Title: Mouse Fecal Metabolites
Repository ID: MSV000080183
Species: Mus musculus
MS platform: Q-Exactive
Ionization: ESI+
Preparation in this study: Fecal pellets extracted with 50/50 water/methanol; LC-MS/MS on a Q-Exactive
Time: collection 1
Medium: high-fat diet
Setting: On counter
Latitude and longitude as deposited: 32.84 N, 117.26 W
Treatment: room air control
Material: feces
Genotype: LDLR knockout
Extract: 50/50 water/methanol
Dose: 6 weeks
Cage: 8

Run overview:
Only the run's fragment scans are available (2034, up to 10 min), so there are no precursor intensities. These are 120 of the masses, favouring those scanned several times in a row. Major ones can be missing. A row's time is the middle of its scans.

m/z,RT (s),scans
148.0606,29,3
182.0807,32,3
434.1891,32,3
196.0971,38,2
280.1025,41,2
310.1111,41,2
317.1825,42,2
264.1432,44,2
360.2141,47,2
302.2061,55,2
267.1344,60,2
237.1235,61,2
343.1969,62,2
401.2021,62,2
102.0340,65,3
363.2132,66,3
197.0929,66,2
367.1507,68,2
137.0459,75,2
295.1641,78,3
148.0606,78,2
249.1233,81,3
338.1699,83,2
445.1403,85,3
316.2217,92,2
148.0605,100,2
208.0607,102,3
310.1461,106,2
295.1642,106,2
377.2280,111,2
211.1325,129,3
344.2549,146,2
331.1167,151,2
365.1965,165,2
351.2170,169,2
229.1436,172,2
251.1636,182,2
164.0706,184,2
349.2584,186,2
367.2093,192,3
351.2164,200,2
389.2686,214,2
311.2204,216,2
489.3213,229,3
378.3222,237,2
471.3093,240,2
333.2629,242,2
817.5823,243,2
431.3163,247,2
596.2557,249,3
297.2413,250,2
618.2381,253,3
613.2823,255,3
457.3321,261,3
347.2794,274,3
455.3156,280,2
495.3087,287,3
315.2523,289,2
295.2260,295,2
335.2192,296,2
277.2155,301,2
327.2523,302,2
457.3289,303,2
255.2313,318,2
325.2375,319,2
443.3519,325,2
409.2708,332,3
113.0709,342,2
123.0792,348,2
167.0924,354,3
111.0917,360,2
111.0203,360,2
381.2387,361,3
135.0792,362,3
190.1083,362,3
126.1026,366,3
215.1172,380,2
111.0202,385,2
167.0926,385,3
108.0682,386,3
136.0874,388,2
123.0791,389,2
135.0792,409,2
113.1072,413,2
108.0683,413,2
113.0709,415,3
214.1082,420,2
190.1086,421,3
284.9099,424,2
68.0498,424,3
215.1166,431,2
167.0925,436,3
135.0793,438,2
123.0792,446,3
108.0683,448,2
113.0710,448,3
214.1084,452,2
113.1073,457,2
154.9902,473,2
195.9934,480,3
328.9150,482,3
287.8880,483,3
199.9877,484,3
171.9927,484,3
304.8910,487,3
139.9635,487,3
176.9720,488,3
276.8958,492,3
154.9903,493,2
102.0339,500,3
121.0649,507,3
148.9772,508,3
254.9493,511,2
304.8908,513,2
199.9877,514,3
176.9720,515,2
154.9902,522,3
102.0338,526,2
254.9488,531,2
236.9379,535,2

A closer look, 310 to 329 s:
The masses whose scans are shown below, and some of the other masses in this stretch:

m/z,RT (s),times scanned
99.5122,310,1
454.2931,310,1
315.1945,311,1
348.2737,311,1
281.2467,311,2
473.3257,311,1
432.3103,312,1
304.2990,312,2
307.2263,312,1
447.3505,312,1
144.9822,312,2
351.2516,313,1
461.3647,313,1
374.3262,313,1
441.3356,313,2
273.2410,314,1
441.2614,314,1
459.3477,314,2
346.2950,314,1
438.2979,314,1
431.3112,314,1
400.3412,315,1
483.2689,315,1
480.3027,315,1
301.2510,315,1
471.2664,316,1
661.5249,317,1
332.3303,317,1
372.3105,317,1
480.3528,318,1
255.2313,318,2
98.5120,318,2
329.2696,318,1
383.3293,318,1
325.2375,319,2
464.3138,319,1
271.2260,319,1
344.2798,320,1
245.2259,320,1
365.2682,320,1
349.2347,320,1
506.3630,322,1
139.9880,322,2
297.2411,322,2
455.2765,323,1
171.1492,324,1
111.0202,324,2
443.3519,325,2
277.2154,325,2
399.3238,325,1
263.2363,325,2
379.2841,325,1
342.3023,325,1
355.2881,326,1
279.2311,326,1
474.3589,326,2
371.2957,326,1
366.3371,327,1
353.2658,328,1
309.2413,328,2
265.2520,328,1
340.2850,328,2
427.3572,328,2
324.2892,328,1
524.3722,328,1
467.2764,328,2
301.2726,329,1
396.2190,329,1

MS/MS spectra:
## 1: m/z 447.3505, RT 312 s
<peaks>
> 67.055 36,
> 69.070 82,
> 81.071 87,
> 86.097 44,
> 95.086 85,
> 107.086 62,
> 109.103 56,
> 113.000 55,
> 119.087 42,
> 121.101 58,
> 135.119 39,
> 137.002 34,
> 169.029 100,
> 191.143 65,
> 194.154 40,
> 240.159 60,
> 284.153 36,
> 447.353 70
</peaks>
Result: Fragments with one fitting formula: 121.101 C9H13+, 107.086 C8H11+, 95.086 C7H11+, 86.097 C5H12N+, 81.071 C6H9+, 69.070 C5H9+, 67.055 C5H7+. Commonly read as 86.097 (leucine or isoleucine immonium), though other structures fit. Formula: undetermined. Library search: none.

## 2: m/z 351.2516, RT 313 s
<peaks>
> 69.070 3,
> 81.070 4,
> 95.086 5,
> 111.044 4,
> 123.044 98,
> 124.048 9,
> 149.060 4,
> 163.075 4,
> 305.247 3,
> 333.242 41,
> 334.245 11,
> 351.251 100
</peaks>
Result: Precursor loses H2O to 333.242. Tentative formulas, best first: C21H35O4+, score 0.85. If C21H35O4+: assigned product ions: 333.242 C21H33O3+, 163.075 C10H11O2+, 123.044 C7H7O2+, 95.086 C7H11+, 81.070 C6H9+. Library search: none.

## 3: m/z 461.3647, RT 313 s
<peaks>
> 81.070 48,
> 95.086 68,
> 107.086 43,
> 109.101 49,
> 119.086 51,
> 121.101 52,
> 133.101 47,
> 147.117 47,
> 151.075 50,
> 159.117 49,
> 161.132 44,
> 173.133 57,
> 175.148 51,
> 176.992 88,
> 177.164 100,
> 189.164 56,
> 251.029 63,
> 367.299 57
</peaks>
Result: Ion C29H49O4+, likely [M+H]+ of C29H48O4; structure open. Estimated probability 0.77.
Peaks:
m/z 367.299 C26H39O+
m/z 189.164 C14H21+
m/z 177.164 C13H21+
m/z 175.148 C13H19+
m/z 173.133 C13H17+
m/z 161.132 C12H17+
m/z 159.117 C12H15+
m/z 151.075 C9H11O2+
m/z 147.117 C11H15+
m/z 133.101 C10H13+
m/z 121.101 C9H13+
m/z 119.086 C9H11+
m/z 109.101 C8H13+
m/z 107.086 C8H11+
m/z 95.086 C7H11+
m/z 81.070 C6H9+

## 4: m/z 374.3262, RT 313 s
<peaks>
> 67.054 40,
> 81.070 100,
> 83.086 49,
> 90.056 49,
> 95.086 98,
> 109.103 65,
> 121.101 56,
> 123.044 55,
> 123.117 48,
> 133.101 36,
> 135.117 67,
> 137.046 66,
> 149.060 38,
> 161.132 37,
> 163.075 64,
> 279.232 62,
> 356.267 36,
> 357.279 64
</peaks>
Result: Tentative composition C21H44NO4+. Estimated probability 0.70.
Peaks:
m/z 279.232 C18H31O2+
m/z 161.132 C12H17+
m/z 135.117 C10H15+
m/z 133.101 C10H13+
m/z 123.117 C9H15+
m/z 123.044 C7H7O2+
m/z 121.101 C9H13+
m/z 109.103 C8H13+
m/z 95.086 C7H11+
m/z 83.086 C6H11+
m/z 81.070 C6H9+
m/z 67.054 C5H7+

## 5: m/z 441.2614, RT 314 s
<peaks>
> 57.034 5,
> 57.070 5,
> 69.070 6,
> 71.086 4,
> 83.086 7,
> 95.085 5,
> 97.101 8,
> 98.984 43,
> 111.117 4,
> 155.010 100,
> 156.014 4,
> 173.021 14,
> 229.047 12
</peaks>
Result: Tentatively the lipid LPG O-14:1 (C20H41O8P, [M+H]+). Estimated probability 0.64.
Peaks:
m/z 229.047 C6H14O7P+
m/z 173.021 C3H10O6P+
m/z 155.010 C3H8O5P+
m/z 98.984 H4O4P+
m/z 97.101 C7H13+
m/z 95.085 C7H11+
m/z 83.086 C6H11+
m/z 69.070 C5H9+
m/z 57.070 C4H9+
m/z 57.034 C3H5O+

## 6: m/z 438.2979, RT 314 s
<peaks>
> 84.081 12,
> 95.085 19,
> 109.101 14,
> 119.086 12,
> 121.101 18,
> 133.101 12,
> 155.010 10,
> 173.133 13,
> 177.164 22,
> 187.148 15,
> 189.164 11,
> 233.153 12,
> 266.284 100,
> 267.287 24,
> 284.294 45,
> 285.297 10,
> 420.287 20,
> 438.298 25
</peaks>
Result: Ion C23H45KNO4+, likely [M+K]+ of C23H45NO4; structure open. Estimated probability 0.86. Class: Fatty Acyls. This ion alone may not settle the call.
Peaks:
m/z 438.298 C23H45KNO4+ precursor
m/z 420.287 C23H43KNO3+ loss of H2O
m/z 284.294 C18H38NO+ loss of C5H7KO3
m/z 266.284 C18H36N+ loss of C5H9KO4
m/z 233.153 C15H21O2+
m/z 189.164 C14H21+
m/z 187.148 C14H19+
m/z 177.164 C13H21+
m/z 173.133 C13H17+
m/z 155.010 C5H8KO3+
m/z 133.101 C10H13+
m/z 121.101 C9H13+
m/z 119.086 C9H11+
m/z 109.101 C8H13+
m/z 95.085 C7H11+
m/z 84.081 C5H10N+

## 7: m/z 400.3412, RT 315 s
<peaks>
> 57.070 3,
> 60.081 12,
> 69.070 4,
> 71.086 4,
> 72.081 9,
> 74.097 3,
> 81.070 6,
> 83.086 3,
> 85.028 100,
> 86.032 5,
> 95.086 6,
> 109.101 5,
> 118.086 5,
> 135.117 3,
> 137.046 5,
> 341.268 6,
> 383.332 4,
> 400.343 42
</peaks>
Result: Appears at about the same time as scan 6, and together they fit one molecule, C23H45NO4, as [M+K]+ there and [M+H]+ here. Fragments are those of a acylcarnitine. Mass fits CAR 16:0, C23H45NO4, as [M+H]+. The spectrum gives chain length, not branching or attachment site.
Peaks:
m/z 400.343 C23H46NO4+ precursor
m/z 341.268 C20H37O4+ loss of C3H9N
m/z 118.086 C5H12NO2+
m/z 109.101 C8H13+
m/z 95.086 C7H11+
m/z 85.028 C4H5O2+
m/z 81.070 C6H9+
m/z 72.081 C4H10N+
m/z 60.081 C3H10N+

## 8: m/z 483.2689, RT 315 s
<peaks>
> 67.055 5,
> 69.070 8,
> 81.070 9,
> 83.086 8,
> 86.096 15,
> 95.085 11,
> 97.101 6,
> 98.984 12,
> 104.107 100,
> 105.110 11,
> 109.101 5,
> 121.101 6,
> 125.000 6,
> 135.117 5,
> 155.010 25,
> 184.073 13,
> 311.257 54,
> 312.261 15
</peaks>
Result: Fragments with one fitting formula: 135.117 C10H15+, 121.101 C9H13+, 109.101 C8H13+, 104.107 C5H14NO+, 97.101 C7H13+, 95.085 C7H11+, 86.096 C5H12N+, 83.086 C6H11+, 81.070 C6H9+, 69.070 C5H9+, 67.055 C5H7+. Commonly read as 104.107 (choline), though other structures fit. Formula: undetermined. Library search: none.

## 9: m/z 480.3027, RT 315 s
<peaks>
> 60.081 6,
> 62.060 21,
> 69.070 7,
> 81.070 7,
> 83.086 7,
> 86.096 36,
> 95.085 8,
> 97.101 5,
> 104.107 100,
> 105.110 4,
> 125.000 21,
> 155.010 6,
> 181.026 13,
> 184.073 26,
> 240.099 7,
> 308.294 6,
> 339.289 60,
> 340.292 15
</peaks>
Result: Fragments with one fitting formula: 104.107 C5H14NO+, 97.101 C7H13+, 95.085 C7H11+, 86.096 C5H12N+, 83.086 C6H11+, 81.070 C6H9+, 69.070 C5H9+, 62.060 C2H8NO+, 60.081 C3H10N+. Commonly read as 104.107 (choline), though other structures fit. Formula: undetermined. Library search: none.

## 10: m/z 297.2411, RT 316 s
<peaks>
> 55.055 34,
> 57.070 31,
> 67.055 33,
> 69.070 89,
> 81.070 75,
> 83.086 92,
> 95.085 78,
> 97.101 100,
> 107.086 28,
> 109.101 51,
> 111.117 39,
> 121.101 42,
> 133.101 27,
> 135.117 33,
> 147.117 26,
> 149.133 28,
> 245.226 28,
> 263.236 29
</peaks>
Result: Tentative composition C18H33O3+. A better scan would help confirm this. Estimated probability 0.86.
Peaks:
m/z 149.133 C11H17+ loss of C7H16O3
m/z 147.117 C11H15+
m/z 135.117 C10H15+ loss of C8H18O3
m/z 133.101 C10H13+
m/z 121.101 C9H13+ loss of C9H20O3
m/z 111.117 C8H15+ loss of C10H18O3
m/z 109.101 C8H13+ loss of C10H20O3
m/z 107.086 C8H11+ loss of C10H22O3
m/z 97.101 C7H13+
m/z 95.085 C7H11+
m/z 83.086 C6H11+
m/z 81.070 C6H9+
m/z 69.070 C5H9+
m/z 67.055 C5H7+
m/z 57.070 C4H9+
m/z 55.055 C4H7+

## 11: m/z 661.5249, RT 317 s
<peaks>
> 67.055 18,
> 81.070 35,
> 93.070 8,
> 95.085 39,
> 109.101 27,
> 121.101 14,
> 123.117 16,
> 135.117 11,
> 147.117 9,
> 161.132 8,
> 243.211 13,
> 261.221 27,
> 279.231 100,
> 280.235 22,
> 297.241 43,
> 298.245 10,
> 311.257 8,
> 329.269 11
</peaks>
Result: Tentative formulas, best first: C37H73O9+, score 0.55. Top candidate: [M+H]+ of C37H72O9. If C37H73O9+: assigned product ions: 329.269 C19H37O4+, 311.257 C19H35O3+, 297.241 C18H33O3+, 279.231 C18H31O2+, 261.221 C18H29O+, 243.211 C18H27+, 161.132 C12H17+, 147.117 C11H15+, 135.117 C10H15+, 123.117 C9H15+, 121.101 C9H13+, 109.101 C8H13+, 95.085 C7H11+, 93.070 C7H9+, 81.070 C6H9+, 67.055 C5H7+. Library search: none.

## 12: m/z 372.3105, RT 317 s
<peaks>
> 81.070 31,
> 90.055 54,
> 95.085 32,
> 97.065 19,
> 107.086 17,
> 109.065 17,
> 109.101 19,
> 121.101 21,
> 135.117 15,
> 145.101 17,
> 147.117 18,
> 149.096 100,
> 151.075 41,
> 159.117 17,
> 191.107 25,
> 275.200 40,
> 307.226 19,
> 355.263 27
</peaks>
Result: Tentative composition C21H42NO4+. Estimated probability 0.59.
Peaks:
m/z 191.107 C12H15O2+
m/z 159.117 C12H15+
m/z 151.075 C9H11O2+
m/z 149.096 C10H13O+
m/z 147.117 C11H15+
m/z 145.101 C11H13+
m/z 135.117 C10H15+
m/z 121.101 C9H13+
m/z 109.101 C8H13+
m/z 109.065 C7H9O+
m/z 107.086 C8H11+
m/z 97.065 C6H9O+
m/z 95.085 C7H11+
m/z 90.055 C3H8NO2+
m/z 81.070 C6H9+

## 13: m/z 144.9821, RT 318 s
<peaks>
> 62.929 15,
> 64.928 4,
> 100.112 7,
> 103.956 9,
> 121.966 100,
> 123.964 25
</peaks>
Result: Likely inorganic or metal-containing ion. Estimated probability 0.80.

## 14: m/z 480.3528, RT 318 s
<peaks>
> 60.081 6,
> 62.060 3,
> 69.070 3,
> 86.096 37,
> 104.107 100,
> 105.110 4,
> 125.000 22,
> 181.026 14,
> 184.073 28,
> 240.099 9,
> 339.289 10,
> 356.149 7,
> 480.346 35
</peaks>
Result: Fragments with one fitting formula: 104.107 C5H14NO+, 86.096 C5H12N+, 60.081 C3H10N+. Commonly read as 104.107 (choline), though other structures fit. Formula: undetermined. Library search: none.

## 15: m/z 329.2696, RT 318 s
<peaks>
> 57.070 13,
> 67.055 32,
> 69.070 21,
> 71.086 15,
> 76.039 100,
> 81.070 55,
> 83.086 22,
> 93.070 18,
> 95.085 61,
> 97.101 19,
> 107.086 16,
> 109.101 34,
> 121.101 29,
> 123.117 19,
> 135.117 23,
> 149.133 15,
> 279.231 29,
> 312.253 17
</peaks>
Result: Composition C19H37O4+; not identified further. Estimated probability 1.00. Class: Fatty Acyls.
Peaks:
m/z 279.231 C18H31O2+
m/z 149.133 C11H17+
m/z 135.117 C10H15+
m/z 123.117 C9H15+
m/z 121.101 C9H13+
m/z 109.101 C8H13+
m/z 107.086 C8H11+
m/z 97.101 C7H13+
m/z 95.085 C7H11+
m/z 93.070 C7H9+
m/z 83.086 C6H11+
m/z 81.070 C6H9+
m/z 71.086 C5H11+
m/z 69.070 C5H9+
m/z 67.055 C5H7+
m/z 57.070 C4H9+

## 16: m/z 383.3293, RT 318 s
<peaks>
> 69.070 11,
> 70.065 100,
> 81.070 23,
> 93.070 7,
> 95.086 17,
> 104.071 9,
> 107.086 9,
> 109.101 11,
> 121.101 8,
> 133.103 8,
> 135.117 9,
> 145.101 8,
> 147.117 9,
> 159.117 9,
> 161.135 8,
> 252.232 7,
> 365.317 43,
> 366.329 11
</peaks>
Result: Fragments with one fitting formula: 159.117 C12H15+, 147.117 C11H15+, 145.101 C11H13+, 135.117 C10H15+, 121.101 C9H13+, 109.101 C8H13+, 107.086 C8H11+, 104.071 C4H10NO2+, 95.086 C7H11+, 93.070 C7H9+, 81.070 C6H9+, 70.065 C4H8N+, 69.070 C5H9+. Commonly read as 70.065 (proline immonium), though other structures fit. Tentative formulas, best first: C22H43N2O3+, score 0.27. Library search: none.

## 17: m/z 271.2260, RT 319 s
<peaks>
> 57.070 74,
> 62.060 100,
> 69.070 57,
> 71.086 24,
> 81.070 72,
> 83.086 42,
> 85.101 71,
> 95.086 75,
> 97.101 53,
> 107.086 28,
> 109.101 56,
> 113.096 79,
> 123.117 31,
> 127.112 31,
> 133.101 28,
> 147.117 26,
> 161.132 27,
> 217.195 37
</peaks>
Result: Ion C16H31O3+, likely [M+H]+ of C16H30O3; structure open. Estimated probability 0.94.
Peaks:
m/z 217.195 C16H25+ loss of 3 H2O
m/z 147.117 C11H15+
m/z 133.101 C10H13+
m/z 127.112 C8H15O+ loss of C8H16O2
m/z 123.117 C9H15+ loss of C7H16O3
m/z 113.096 C7H13O+ loss of C9H18O2
m/z 109.101 C8H13+ loss of C8H18O3
m/z 107.086 C8H11+
m/z 97.101 C7H13+ loss of C9H18O3
m/z 95.086 C7H11+ loss of C9H20O3
m/z 85.101 C6H13+ loss of C10H18O3
m/z 83.086 C6H11+ loss of C10H20O3
m/z 81.070 C6H9+ loss of C10H22O3
m/z 71.086 C5H11+
m/z 69.070 C5H9+
m/z 57.070 C4H9+

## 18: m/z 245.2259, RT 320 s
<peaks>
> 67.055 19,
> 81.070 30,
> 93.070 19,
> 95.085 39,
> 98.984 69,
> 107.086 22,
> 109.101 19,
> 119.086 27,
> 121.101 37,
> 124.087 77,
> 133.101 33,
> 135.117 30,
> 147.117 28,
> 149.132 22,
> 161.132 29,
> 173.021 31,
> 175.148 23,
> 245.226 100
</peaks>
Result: Composition C18H29+; not identified further. Estimated probability 0.97.
Peaks:
m/z 245.226 C18H29+ precursor
m/z 175.148 C13H19+ loss of C5H10
m/z 161.132 C12H17+ loss of C6H12
m/z 149.132 C11H17+ loss of C7H12
m/z 147.117 C11H15+ loss of C7H14
m/z 135.117 C10H15+ loss of C8H14
m/z 133.101 C10H13+ loss of C8H16
m/z 121.101 C9H13+ loss of C9H16
m/z 119.086 C9H11+ loss of C9H18
m/z 109.101 C8H13+ loss of C10H16
m/z 107.086 C8H11+ loss of C10H18
m/z 95.085 C7H11+ loss of C11H18
m/z 93.070 C7H9+ loss of C11H20
m/z 81.070 C6H9+ loss of C12H20
m/z 67.055 C5H7+ loss of C13H22

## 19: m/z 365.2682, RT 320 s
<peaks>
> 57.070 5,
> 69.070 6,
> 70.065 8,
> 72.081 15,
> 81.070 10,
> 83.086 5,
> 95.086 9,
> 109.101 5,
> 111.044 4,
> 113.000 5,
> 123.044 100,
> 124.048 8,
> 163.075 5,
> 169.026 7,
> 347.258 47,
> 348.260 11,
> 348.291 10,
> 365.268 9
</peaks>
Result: Ion C22H37O4+, likely [M+H]+ of C22H36O4; structure open. Estimated probability 0.78.
Peaks:
m/z 365.268 C22H37O4+ precursor
m/z 347.258 C22H35O3+ loss of H2O
m/z 163.075 C10H11O2+
m/z 123.044 C7H7O2+
m/z 111.044 C6H7O2+
m/z 109.101 C8H13+
m/z 95.086 C7H11+
m/z 83.086 C6H11+
m/z 81.070 C6H9+
m/z 69.070 C5H9+
m/z 57.070 C4H9+

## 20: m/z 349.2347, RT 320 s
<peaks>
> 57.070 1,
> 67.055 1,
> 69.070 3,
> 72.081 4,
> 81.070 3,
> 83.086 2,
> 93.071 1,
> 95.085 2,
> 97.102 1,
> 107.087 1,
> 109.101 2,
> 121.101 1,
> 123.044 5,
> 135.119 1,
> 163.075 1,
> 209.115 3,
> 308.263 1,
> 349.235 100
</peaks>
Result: Fragments with one fitting formula: 121.101 C9H13+, 109.101 C8H13+, 107.087 C8H11+, 97.102 C7H13+, 95.085 C7H11+, 93.071 C7H9+, 83.086 C6H11+, 81.070 C6H9+, 72.081 C4H10N+, 69.070 C5H9+, 67.055 C5H7+, 57.070 C4H9+. Formula: undetermined. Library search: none.

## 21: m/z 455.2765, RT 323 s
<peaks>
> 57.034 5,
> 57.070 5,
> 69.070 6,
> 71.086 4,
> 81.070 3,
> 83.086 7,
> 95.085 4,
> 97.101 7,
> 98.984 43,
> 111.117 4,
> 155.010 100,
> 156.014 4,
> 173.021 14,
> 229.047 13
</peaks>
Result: Tentatively the lipid LPG O-15:1 (C21H43O8P, [M+H]+). Estimated probability 0.50.
Peaks:
m/z 229.047 C6H14O7P+
m/z 173.021 C3H10O6P+
m/z 155.010 C3H8O5P+
m/z 98.984 H4O4P+
m/z 97.101 C7H13+
m/z 95.085 C7H11+
m/z 83.086 C6H11+
m/z 69.070 C5H9+
m/z 57.070 C4H9+
m/z 57.034 C3H5O+

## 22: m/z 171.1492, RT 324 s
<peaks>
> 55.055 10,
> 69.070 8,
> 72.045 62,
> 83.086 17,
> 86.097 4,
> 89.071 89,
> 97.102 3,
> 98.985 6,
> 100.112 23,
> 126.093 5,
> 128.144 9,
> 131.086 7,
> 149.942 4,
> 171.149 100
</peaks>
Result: [M+H]+ of C9H18N2O; best candidate, uncertain: 3-Cyclohexyl-1,1-dimethylurea, CN(C)C(=O)NC1CCCCC1. Estimated probability 0.63.
Candidates for C9H18N2O [M+H]+, with the chance of each:
3-Cyclohexyl-1,1-dimethylurea, CN(C)C(=O)NC1CCCCC1: 0.63
none of these: 0.37
Peaks:
m/z 171.149 C9H19N2O+ precursor
m/z 128.144 C8H18N+ loss of HNCO
m/z 100.112 C6H14N+ loss of C3H5NO
m/z 89.071 C3H9N2O+ loss of C6H10
m/z 86.097 C5H12N+ loss of C4H7NO
m/z 83.086 C6H11+ loss of C3H8N2O
m/z 72.045 C3H6NO+ loss of C6H13N
m/z 69.070 C5H9+ loss of C4H10N2O
m/z 55.055 C4H7+ loss of C5H12N2O

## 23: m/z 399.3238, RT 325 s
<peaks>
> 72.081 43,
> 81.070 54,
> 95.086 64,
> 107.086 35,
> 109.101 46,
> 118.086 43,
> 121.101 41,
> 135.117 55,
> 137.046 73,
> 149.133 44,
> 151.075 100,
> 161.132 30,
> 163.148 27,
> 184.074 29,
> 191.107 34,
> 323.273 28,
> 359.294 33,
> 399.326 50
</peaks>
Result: Tentative composition C27H43O2+. A better scan would help confirm this. Estimated probability 0.78.
Peaks:
m/z 399.326 C27H43O2+ precursor
m/z 359.294 C24H39O2+ loss of C3H4
m/z 323.273 C24H35+ loss of C3H8O2
m/z 191.107 C12H15O2+
m/z 163.148 C12H19+
m/z 161.132 C12H17+
m/z 151.075 C9H11O2+
m/z 149.133 C11H17+
m/z 135.117 C10H15+
m/z 121.101 C9H13+
m/z 109.101 C8H13+
m/z 107.086 C8H11+
m/z 95.086 C7H11+
m/z 81.070 C6H9+

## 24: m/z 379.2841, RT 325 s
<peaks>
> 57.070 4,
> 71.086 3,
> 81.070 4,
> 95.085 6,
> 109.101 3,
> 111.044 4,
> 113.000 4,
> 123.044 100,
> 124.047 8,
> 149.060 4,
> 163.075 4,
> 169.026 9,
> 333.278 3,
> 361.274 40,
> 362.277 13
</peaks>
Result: Tentative composition C23H39O4+. A better scan would help confirm this. Estimated probability 0.78.
Peaks:
m/z 361.274 C23H37O3+ loss of H2O
m/z 123.044 C7H7O2+
m/z 111.044 C6H7O2+
m/z 95.085 C7H11+
m/z 81.070 C6H9+

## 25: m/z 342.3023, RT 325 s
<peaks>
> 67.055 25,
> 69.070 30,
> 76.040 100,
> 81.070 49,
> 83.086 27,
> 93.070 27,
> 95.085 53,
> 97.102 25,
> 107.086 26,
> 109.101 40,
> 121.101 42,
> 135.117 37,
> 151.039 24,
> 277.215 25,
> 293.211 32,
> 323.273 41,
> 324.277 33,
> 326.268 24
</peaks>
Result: Tentatively N-octadecanoyl-glycine, CCCCCCCCCCCCCCCCCC(=O)NCC(=O)O or a related isomer (C20H39NO3, [M+H]+). Estimated probability 0.57.
Candidates for C20H39NO3 [M+H]+, with the chance of each:
N-octadecanoyl-glycine, CCCCCCCCCCCCCCCCCC(=O)NCC(=O)O: 0.13
none of these: 0.87
Peaks:
m/z 326.268 C19H36NO3+ loss of CH4
m/z 135.117 C10H15+
m/z 121.101 C9H13+
m/z 109.101 C8H13+
m/z 107.086 C8H11+
m/z 97.102 C7H13+
m/z 95.085 C7H11+
m/z 93.070 C7H9+
m/z 83.086 C6H11+
m/z 81.070 C6H9+
m/z 76.040 C2H6NO2+
m/z 69.070 C5H9+
m/z 67.055 C5H7+

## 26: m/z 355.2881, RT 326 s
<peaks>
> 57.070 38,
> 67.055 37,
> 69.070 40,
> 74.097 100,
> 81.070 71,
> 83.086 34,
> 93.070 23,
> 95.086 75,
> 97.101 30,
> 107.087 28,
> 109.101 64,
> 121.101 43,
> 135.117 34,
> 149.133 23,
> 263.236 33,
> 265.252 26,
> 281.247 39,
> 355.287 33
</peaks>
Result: Tentative composition C21H39O4+. Estimated probability 0.80.
Peaks:
m/z 355.287 C21H39O4+ precursor
m/z 281.247 C18H33O2+ loss of C3H6O2
m/z 265.252 C18H33O+ loss of C3H6O3
m/z 263.236 C18H31O+ loss of C3H8O3
m/z 149.133 C11H17+
m/z 135.117 C10H15+
m/z 121.101 C9H13+
m/z 109.101 C8H13+
m/z 107.087 C8H11+
m/z 97.101 C7H13+
m/z 95.086 C7H11+
m/z 93.070 C7H9+
m/z 83.086 C6H11+
m/z 81.070 C6H9+
m/z 69.070 C5H9+
m/z 67.055 C5H7+
m/z 57.070 C4H9+

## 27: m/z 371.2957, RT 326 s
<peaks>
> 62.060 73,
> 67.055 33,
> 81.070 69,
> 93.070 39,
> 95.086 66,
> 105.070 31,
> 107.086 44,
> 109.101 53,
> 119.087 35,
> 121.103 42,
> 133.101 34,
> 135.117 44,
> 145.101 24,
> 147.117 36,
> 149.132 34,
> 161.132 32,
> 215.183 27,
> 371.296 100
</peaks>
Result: Composition C25H39O2+; not identified further. Estimated probability 0.97.
Peaks:
m/z 371.296 C25H39O2+ precursor
m/z 161.132 C12H17+
m/z 149.132 C11H17+
m/z 147.117 C11H15+
m/z 145.101 C11H13+
m/z 135.117 C10H15+
m/z 133.101 C10H13+
m/z 109.101 C8H13+
m/z 107.086 C8H11+
m/z 105.070 C8H9+
m/z 95.086 C7H11+
m/z 93.070 C7H9+
m/z 81.070 C6H9+
m/z 67.055 C5H7+

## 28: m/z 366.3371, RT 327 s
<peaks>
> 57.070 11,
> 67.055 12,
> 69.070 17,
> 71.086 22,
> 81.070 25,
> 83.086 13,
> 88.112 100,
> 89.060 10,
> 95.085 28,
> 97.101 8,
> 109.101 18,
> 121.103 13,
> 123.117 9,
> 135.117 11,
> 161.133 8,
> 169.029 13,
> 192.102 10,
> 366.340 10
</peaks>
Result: Ion C23H44NO2+, likely [M+H]+ of C23H43NO2; structure open. Estimated probability 0.83.
Candidates for C23H43NO2 [M+H]+, with the chance of each:
N-pentyl-11-[(2S,3R)-3-pentyloxiran-2-yl]undec-9-enamide, CCCCCNC(=O)CCCCCCCC=CCC1OC1CCCCC: 0.23
none of these: 0.77
Peaks:
m/z 366.340 C23H44NO2+ precursor
m/z 161.133 C12H17+
m/z 135.117 C10H15+
m/z 123.117 C9H15+
m/z 109.101 C8H13+
m/z 97.101 C7H13+
m/z 95.085 C7H11+
m/z 88.112 C5H14N+
m/z 83.086 C6H11+
m/z 81.070 C6H9+
m/z 71.086 C5H11+
m/z 69.070 C5H9+
m/z 67.055 C5H7+
m/z 57.070 C4H9+

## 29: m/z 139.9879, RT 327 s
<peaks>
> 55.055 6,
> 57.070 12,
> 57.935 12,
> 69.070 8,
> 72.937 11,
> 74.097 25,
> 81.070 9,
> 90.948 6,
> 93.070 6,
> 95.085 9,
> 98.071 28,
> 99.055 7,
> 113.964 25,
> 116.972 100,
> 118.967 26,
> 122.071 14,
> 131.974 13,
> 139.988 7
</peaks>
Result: Likely inorganic or metal-containing ion. A better scan would help confirm this. Estimated probability 0.78.

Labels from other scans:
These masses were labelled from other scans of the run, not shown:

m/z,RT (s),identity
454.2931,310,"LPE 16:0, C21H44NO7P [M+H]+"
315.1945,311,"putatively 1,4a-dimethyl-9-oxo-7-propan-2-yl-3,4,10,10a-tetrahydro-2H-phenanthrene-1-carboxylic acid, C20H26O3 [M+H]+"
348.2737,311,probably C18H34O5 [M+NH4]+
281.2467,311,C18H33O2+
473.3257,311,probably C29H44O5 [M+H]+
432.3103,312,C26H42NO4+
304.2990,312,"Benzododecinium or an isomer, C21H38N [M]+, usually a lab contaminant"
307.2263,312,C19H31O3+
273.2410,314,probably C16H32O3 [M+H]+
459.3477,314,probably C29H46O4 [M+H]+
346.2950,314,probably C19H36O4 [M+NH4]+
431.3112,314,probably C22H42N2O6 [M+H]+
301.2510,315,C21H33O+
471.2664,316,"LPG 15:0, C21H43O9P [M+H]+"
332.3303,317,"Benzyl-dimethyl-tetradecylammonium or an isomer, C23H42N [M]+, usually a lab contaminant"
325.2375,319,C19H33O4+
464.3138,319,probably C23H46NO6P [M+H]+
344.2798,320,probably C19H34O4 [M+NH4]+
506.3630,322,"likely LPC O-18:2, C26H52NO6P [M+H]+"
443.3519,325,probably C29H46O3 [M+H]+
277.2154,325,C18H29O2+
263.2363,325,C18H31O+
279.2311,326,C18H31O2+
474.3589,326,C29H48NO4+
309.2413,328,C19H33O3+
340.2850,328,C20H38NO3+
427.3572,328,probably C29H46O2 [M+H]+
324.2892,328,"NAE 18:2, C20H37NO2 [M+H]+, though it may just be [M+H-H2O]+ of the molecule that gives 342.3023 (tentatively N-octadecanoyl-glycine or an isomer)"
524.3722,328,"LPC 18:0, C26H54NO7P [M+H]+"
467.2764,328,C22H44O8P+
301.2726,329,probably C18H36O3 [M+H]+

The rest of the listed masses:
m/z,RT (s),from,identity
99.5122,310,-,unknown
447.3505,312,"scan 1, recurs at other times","unknown (perhaps background, or a peak's tail)"
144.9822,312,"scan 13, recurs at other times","probably an inorganic or metal-containing ion (perhaps background, or a peak's tail)"
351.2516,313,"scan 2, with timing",probably [M+Na]+ of the molecule that gives 346.2950 (C19H36O4)
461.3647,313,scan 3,probably C29H48O4 [M+H]+
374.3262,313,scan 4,tentatively C21H44NO4+
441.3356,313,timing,probably [M+H-H2O]+ of the molecule that gives 459.3477 (C29H46O4)
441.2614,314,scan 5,"tentatively LPG O-14:1, C20H41O8P [M+H]+"
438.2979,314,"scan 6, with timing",probably [M+K]+ of the molecule that gives 400.3412 (CAR 16:0)
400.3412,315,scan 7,"CAR 16:0, C23H45NO4 [M+H]+"
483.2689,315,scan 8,unknown
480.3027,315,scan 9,unknown
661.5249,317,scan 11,unknown
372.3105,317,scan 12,tentatively C21H42NO4+
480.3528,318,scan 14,unknown
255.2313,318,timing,probably [M+H-H2O]+ of the molecule that gives 273.2410 (C16H32O3)
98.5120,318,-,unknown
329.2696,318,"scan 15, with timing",probably [M+H]+ of the molecule that gives 346.2950 (C19H36O4)
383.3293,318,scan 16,unknown
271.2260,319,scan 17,probably C16H30O3 [M+H]+
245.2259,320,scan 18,C18H29+
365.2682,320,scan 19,probably C22H36O4 [M+H]+
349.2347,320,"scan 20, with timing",probably [M+Na]+ of the molecule that gives 344.2798 (C19H34O4)
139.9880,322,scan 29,probably an inorganic or metal-containing ion
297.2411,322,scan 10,tentatively C18H33O3+
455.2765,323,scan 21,"tentatively LPG O-15:1, C21H43O8P [M+H]+"
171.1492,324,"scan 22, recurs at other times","tentatively 3-Cyclohexyl-1,1-dimethylurea, C9H18N2O [M+H]+ (perhaps background, or a peak's tail)"
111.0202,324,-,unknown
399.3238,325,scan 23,tentatively C27H43O2+
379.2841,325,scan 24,tentatively C23H39O4+
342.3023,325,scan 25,"tentatively N-octadecanoyl-glycine or an isomer, C20H39NO3 [M+H]+"
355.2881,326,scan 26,tentatively C21H39O4+
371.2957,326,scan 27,C25H39O2+
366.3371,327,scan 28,probably C23H43NO2 [M+H]+
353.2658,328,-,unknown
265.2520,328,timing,probably [M+H-2H2O]+ of the molecule that gives 301.2726 (C18H36O3)
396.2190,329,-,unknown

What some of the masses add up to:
- At 314 s, 2 masses probably come from one molecule, C16H32O3: 273.2410 [M+H]+ and 255.2313 [M+H-H2O]+.
- At 314 s, 2 masses probably come from one molecule, C29H46O4: 459.3477 [M+H]+ and 441.3356 [M+H-H2O]+.
- At 314 s, 3 masses probably come from one molecule, C19H36O4: 346.2950 [M+NH4]+, 329.2696 [M+H]+ and 351.2516 [M+Na]+.
- At 315 s, 2 masses probably come from one molecule, CAR 16:0 (C23H45NO4): 400.3412 [M+H]+ and 438.2979 [M+K]+.
- At 320 s, 2 masses probably come from one molecule, C19H34O4: 344.2798 [M+NH4]+ and 349.2347 [M+Na]+.
- At 329 s, 2 masses probably come from one molecule, C18H36O3: 301.2726 [M+H]+ and 265.2520 [M+H-2H2O]+.